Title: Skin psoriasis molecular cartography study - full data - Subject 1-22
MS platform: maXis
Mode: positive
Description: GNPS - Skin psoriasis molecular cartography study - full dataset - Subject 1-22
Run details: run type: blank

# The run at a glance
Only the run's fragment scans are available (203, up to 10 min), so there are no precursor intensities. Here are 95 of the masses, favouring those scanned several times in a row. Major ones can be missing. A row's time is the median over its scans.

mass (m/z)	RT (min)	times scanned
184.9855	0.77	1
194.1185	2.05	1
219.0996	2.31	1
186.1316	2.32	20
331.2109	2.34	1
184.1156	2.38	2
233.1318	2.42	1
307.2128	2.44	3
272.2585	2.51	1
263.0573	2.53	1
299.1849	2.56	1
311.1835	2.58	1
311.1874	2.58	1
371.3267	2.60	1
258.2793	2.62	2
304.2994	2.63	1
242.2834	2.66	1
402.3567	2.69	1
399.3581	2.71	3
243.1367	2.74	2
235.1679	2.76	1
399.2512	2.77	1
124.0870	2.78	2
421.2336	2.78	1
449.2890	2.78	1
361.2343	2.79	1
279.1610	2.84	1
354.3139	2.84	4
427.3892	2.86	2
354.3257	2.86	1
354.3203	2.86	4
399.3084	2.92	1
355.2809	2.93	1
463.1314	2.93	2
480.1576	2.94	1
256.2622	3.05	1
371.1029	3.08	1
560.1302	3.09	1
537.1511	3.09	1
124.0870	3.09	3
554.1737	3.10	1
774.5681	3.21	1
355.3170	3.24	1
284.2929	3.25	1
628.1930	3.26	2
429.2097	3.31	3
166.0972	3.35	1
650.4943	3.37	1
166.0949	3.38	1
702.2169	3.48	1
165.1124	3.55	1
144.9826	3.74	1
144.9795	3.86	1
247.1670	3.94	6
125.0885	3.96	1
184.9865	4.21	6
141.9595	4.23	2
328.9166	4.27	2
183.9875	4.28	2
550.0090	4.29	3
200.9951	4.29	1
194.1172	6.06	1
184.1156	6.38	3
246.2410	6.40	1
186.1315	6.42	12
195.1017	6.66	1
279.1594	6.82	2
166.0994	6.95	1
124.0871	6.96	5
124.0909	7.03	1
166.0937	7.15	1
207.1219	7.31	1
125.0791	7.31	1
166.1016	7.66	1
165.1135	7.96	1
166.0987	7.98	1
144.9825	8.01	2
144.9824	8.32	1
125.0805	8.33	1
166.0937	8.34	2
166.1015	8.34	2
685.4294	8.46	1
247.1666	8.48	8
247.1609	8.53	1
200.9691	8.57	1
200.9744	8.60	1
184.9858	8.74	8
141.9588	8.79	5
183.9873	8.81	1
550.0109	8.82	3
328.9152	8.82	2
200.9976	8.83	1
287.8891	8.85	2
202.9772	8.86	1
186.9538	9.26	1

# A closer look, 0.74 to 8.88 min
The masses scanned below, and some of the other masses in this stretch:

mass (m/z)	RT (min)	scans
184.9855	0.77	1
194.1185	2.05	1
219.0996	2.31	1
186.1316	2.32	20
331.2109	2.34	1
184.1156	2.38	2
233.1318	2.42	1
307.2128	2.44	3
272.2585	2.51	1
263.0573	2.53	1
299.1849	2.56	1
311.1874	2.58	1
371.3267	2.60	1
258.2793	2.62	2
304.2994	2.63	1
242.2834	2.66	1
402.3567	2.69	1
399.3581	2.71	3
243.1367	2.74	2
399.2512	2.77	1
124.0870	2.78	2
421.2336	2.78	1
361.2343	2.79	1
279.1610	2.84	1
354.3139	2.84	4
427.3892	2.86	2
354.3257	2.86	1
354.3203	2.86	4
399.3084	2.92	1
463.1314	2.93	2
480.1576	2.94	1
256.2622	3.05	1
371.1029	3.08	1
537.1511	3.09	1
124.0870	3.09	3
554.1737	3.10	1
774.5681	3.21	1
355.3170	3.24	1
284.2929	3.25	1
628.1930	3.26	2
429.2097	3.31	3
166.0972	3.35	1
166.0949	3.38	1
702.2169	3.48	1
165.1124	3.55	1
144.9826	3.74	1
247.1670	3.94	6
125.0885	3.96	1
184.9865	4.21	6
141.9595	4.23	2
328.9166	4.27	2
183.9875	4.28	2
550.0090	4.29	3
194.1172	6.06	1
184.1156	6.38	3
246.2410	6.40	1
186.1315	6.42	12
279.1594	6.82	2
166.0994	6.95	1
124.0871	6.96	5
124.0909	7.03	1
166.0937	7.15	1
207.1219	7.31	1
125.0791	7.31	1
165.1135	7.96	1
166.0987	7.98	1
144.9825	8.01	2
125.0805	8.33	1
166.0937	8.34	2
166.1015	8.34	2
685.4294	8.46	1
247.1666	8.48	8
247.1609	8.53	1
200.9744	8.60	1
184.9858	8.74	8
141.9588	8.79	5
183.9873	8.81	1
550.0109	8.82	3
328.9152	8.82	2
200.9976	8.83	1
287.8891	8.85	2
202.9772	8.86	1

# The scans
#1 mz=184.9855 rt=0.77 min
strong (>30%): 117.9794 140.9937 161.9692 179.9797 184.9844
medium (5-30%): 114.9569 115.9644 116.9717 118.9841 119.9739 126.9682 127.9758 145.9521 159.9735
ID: Likely inorganic or metal-containing ion. Estimated probability 0.80.

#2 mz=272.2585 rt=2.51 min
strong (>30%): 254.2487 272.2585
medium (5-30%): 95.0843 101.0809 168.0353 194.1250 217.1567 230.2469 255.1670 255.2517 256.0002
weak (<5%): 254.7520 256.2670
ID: Ion formula C16H34NO2+; adduct and structure open. A better scan would help confirm this. Estimated probability 0.95.
Ranked candidates for C16H33NO2 [M+H]+: 3-dehydrohexadecasphinganine, CCCCCCCCCCCCCC(=O)C(N)CO (0.10) | something else (0.90)
Peak formulas, by exact mass: 95.0843 C7H11+ | 230.2469 C14H32NO+ loss of C2H2O | 254.2487 C16H32NO+ loss of H2O | 272.2585 C16H34NO2+ (precursor)

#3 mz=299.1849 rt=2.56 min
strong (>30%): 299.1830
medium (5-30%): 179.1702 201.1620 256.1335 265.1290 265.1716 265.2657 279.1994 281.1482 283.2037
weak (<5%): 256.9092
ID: Tentative composition C16H27O5+.

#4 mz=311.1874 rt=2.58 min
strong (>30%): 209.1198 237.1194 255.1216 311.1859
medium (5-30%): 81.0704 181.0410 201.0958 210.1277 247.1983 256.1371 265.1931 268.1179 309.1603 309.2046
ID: Small ions: 81.0704 C6H9+. No formula scored well. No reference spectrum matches.

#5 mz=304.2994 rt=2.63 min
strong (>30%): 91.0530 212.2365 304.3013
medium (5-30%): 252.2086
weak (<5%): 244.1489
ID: Ion formula C21H38N+; adduct and structure open. Estimated probability 1.00. Likely class: Benzene and substituted derivatives.
Peak formulas, by exact mass: 91.0530 C7H7+ | 212.2365 C14H30N+ loss of C7H8 | 304.3013 C21H38N+ (precursor)

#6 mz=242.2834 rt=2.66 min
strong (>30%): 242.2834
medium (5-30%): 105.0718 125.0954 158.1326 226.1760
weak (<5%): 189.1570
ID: Tentative composition C16H36N+.

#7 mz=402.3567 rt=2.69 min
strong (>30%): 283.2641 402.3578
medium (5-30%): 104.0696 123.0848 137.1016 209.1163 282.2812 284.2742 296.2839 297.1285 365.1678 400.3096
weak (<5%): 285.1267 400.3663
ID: Small ions: 104.0696 C4H10NO2+. Candidate ion formulas, none certain: C23H48NO4+ 0.14. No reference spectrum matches.

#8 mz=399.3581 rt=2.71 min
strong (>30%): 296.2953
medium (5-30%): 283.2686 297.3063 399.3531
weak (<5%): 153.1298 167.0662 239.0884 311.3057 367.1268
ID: [M+H]+ of C23H46N2O3; probably pendecamaine, CCCCCCCCCCCCCCCC(=O)NCCC[N+](C)(C)CC(=O)[O-] or a near isomer. Estimated probability 0.77. Likely class: Carboxylic acids and derivatives. A better scan would help confirm this.
Peak formulas, by exact mass: 296.2953 C19H38NO+ | 399.3531 C23H47N2O3+ (precursor)

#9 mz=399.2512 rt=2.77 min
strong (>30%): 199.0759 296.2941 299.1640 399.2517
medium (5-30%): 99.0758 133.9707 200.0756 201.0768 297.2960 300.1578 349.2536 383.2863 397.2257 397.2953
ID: Tentative composition C18H40O7P+.

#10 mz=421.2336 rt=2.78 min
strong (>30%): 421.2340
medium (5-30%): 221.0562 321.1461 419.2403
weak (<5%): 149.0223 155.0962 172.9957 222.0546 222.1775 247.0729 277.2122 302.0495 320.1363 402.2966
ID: Tentative composition C18H39NaO7P+. A better scan would help confirm this.

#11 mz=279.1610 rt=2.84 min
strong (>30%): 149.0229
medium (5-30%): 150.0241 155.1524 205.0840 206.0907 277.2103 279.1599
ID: [M+H]+ of C16H22O4; a weak lead is Butyl isobutyl phthalate, CCCCOC(=O)c1ccccc1C(=O)OCC(C)C or something close to it. Estimated probability 0.52. Likely class: Benzene and substituted derivatives. A better scan would help confirm this.
Peak formulas, by exact mass: 149.0229 C8H5O3+ | 279.1599 C16H23O4+ (precursor)

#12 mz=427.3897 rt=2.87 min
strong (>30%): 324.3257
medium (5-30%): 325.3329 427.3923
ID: Ion C25H51N2O3+, likely [M+H]+ of C25H50N2O3; structure open. Estimated probability 0.72.
Ranked candidates for C25H50N2O3 [M+H]+: carboxymethyl-dimethyl-[3-(octadecanoylamino)propyl]azanium, CCCCCCCCCCCCCCCCCC(=O)NCCC[N+](C)(C)CC(=O)[O-] (0.36) | CC(C)CCCCCCCCCCCCCCC(=O)NCCC[N+](C)(C)CC(=O)[O-] (0.04) | something else (0.60)
Peak formulas, by exact mass: 324.3257 C21H42NO+ | 427.3923 C25H51N2O3+ (precursor)

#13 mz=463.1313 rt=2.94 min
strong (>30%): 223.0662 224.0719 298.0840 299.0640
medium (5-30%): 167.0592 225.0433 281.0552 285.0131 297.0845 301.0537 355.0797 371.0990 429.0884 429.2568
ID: Likely siloxane background ion. Estimated probability 0.66.

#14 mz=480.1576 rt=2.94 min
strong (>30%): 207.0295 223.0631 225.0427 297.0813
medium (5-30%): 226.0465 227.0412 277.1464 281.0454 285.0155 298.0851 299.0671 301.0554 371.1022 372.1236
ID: No formula scored well. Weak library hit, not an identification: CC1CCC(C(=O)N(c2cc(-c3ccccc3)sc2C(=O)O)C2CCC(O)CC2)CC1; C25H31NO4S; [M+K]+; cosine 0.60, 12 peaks.

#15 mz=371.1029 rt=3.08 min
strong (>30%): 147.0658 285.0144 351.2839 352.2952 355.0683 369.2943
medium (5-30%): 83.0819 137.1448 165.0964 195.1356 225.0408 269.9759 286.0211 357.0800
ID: Likely siloxane background ion. A better scan would help confirm this. Estimated probability 0.92.

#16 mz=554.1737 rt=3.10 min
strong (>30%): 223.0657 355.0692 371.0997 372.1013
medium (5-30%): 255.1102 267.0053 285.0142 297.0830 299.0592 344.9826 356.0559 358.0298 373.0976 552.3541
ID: Likely siloxane background ion. Estimated probability 0.51.

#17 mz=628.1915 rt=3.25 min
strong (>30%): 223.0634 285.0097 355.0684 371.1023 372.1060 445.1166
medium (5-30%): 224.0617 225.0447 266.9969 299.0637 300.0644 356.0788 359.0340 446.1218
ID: No formula scored well. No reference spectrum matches.

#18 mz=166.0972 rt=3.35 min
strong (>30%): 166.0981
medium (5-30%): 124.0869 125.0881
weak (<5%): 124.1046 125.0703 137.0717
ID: Ion C8H12N3O+, likely [M+H]+ of C8H11N3O; structure open. Estimated probability 0.90.
Ranked candidates for C8H11N3O [M+H]+: CC(=O)Nc1cc(C)cc(N)n1 (in silico) (0.09) | CC(=O)Nc1ccc(C)c(N)n1 (in silico) (0.04) | CC(=O)Nc1nc(N)ccc1C (in silico) (0.04) | something else (0.83)
Peak formulas, by exact mass: 124.0869 C6H10N3+ loss of C2H2O | 125.0703 C6H9N2O+ loss of C2H3N | 137.0717 C7H9N2O+ loss of CH3N | 166.0981 C8H12N3O+ (precursor)

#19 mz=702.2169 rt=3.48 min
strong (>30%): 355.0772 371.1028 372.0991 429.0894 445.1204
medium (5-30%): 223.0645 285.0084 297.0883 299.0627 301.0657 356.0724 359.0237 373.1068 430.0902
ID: Likely siloxane background ion. Estimated probability 0.95.

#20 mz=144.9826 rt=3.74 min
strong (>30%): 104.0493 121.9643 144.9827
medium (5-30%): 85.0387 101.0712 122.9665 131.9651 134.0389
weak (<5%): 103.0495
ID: Likely inorganic or metal-containing ion. Estimated probability 0.80.

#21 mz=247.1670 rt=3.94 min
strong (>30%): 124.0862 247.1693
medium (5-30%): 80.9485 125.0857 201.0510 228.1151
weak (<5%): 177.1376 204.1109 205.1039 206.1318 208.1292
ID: Tentative composition C12H19N6+. A better scan would help confirm this. Estimated probability 0.89.
Peak formulas, by exact mass: 124.0862 C6H10N3+

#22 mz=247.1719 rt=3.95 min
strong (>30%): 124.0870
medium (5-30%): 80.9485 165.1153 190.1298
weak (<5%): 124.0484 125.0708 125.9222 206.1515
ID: The ion at 124.0870 would be the monomer if this is a proton-bound dimer. Candidate ion formulas, none certain: C13H27O2S+ 0.24. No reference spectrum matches.

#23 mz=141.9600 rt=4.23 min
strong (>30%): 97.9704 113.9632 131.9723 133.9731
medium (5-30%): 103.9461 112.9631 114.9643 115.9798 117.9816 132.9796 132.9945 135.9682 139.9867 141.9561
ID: Likely inorganic or metal-containing ion. Estimated probability 0.80.

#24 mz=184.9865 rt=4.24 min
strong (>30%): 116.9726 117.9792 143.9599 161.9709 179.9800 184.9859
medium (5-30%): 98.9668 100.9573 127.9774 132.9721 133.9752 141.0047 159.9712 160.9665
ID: Likely inorganic or metal-containing ion. Estimated probability 0.80.

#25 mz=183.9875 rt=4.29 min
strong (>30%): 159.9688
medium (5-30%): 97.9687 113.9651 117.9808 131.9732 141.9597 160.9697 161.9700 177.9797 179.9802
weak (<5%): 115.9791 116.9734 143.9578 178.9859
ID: Likely inorganic or metal-containing ion. Estimated probability 0.80.

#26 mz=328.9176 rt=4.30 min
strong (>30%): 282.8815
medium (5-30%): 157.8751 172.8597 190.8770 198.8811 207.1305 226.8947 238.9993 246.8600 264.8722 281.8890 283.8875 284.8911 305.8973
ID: Likely inorganic or metal-containing ion. Estimated probability 0.80.

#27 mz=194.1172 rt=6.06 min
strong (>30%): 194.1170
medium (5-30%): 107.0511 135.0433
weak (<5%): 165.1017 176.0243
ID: Ion formula C11H16NO2+; adduct and structure open. Estimated probability 0.95.
Peak formulas, by exact mass: 135.0433 C8H7O2+ loss of C3H9N | 194.1170 C11H16NO2+ (precursor)

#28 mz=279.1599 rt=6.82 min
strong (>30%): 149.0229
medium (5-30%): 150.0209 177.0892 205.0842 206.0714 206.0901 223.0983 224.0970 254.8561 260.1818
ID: Candidate ion formulas, none certain: C16H23O4+ 0.54. The first would be C16H22O4 as [M+H]+. If C16H23O4+: assigned ions: 205.0842 C12H13O3+, 149.0229 C8H5O3+. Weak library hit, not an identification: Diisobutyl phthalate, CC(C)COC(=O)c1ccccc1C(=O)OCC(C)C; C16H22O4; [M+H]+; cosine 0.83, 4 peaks.

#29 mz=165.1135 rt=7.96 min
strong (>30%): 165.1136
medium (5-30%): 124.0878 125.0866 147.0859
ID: Tentative composition C8H13N4+. Estimated probability 0.88.
Peak formulas, by exact mass: 124.0878 C6H10N3+ loss of C2H3N | 165.1136 C8H13N4+ (precursor)

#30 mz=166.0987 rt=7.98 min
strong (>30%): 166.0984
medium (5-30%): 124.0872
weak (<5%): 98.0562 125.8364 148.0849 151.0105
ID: Tentative composition C8H12N3O+. A better scan would help confirm this. Estimated probability 0.62.
Peak formulas, by exact mass: 124.0872 C6H10N3+ loss of C2H2O | 166.0984 C8H12N3O+ (precursor)

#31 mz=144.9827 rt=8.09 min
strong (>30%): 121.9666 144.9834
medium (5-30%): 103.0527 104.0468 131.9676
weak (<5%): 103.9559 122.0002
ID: Likely inorganic or metal-containing ion. Estimated probability 0.80.

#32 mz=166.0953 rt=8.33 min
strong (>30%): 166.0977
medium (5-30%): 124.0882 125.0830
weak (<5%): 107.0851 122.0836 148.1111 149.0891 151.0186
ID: Tentative composition C8H12N3O+.

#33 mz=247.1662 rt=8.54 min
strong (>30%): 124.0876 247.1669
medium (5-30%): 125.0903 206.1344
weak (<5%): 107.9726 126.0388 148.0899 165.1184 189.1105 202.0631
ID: Tentative composition C12H19N6+. A better scan would help confirm this. Estimated probability 0.90.
Peak formulas, by exact mass: 124.0876 C6H10N3+ | 247.1669 C12H19N6+ (precursor)

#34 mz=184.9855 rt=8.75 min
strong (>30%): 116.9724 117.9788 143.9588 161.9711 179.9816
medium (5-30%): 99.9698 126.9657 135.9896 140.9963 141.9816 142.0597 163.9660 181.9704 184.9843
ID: Likely inorganic or metal-containing ion. Estimated probability 0.80.

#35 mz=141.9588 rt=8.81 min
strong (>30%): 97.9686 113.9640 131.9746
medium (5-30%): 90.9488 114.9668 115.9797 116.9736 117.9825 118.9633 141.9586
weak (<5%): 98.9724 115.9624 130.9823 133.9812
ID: Likely inorganic or metal-containing ion. Estimated probability 0.80.

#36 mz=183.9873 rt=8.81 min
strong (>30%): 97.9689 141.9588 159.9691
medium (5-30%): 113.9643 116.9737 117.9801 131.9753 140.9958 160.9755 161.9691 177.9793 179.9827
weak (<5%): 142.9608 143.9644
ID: Likely inorganic or metal-containing ion. Estimated probability 0.80.

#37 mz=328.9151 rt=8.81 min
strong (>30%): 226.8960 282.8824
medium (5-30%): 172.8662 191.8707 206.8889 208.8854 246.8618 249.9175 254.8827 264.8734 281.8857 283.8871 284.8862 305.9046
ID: Likely inorganic or metal-containing ion. Estimated probability 0.80.

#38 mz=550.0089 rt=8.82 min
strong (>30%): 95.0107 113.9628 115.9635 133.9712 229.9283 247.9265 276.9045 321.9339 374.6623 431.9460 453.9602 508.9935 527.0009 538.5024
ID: No formula scored well. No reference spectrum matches.

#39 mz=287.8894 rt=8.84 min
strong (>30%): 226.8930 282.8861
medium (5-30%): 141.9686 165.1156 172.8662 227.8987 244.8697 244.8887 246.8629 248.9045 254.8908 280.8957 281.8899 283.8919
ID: Likely inorganic or metal-containing ion. A better scan would help confirm this. Estimated probability 0.71.

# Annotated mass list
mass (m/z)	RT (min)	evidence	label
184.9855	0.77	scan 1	probably an inorganic or metal-containing ion
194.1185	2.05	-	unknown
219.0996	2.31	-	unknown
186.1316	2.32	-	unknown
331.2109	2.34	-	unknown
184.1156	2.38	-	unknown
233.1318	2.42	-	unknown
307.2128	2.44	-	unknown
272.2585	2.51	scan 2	probably C16H34NO2+
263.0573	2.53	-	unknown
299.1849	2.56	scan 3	tentatively C16H27O5+
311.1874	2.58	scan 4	unknown
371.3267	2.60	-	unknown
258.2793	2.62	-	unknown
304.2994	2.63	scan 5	C21H38N+
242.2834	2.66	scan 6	tentatively C16H36N+
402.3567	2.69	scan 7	unknown
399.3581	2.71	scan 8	likely pendecamaine or an isomer, C23H46N2O3 [M+H]+, usually a lab contaminant
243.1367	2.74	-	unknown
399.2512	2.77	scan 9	tentatively C18H40O7P+
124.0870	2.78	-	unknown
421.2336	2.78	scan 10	tentatively C18H39NaO7P+
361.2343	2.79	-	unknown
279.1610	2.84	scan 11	tentatively Butyl isobutyl phthalate or an isomer, C16H22O4 [M+H]+, usually a lab contaminant
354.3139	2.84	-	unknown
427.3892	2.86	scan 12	probably C25H50N2O3 [M+H]+
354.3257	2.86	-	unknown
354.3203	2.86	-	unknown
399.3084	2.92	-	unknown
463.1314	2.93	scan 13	probably a siloxane background ion
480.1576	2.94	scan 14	unknown
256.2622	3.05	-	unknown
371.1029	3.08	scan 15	probably a siloxane background ion
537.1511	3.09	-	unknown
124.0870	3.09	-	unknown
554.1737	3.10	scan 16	probably a siloxane background ion
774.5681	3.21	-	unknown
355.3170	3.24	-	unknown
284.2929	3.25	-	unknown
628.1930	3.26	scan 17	unknown
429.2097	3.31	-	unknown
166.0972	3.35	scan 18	probably C8H11N3O [M+H]+
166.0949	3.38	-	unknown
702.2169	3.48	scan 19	probably a siloxane background ion
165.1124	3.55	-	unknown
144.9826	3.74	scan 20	probably an inorganic or metal-containing ion
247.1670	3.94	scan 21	tentatively C12H19N6+
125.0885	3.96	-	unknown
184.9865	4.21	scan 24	probably an inorganic or metal-containing ion
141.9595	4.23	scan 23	probably an inorganic or metal-containing ion
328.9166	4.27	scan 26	probably an inorganic or metal-containing ion
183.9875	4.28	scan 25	probably an inorganic or metal-containing ion
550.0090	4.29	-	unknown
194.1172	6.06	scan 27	C11H16NO2+
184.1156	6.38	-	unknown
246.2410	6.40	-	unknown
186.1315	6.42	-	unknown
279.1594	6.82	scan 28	unknown
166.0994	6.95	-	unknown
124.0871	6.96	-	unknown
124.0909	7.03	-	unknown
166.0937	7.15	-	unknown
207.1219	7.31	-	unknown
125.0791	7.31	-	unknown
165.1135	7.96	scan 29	tentatively C8H13N4+
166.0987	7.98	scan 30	tentatively C8H12N3O+
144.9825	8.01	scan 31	probably an inorganic or metal-containing ion
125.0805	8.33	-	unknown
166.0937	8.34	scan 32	tentatively C8H12N3O+
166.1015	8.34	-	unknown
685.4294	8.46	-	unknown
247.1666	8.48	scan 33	tentatively C12H19N6+
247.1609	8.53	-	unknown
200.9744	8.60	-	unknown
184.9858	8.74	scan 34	probably an inorganic or metal-containing ion
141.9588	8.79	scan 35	probably an inorganic or metal-containing ion
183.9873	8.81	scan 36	probably an inorganic or metal-containing ion
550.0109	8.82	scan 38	unknown
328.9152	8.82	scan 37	probably an inorganic or metal-containing ion
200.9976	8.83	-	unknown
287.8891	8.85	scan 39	probably an inorganic or metal-containing ion
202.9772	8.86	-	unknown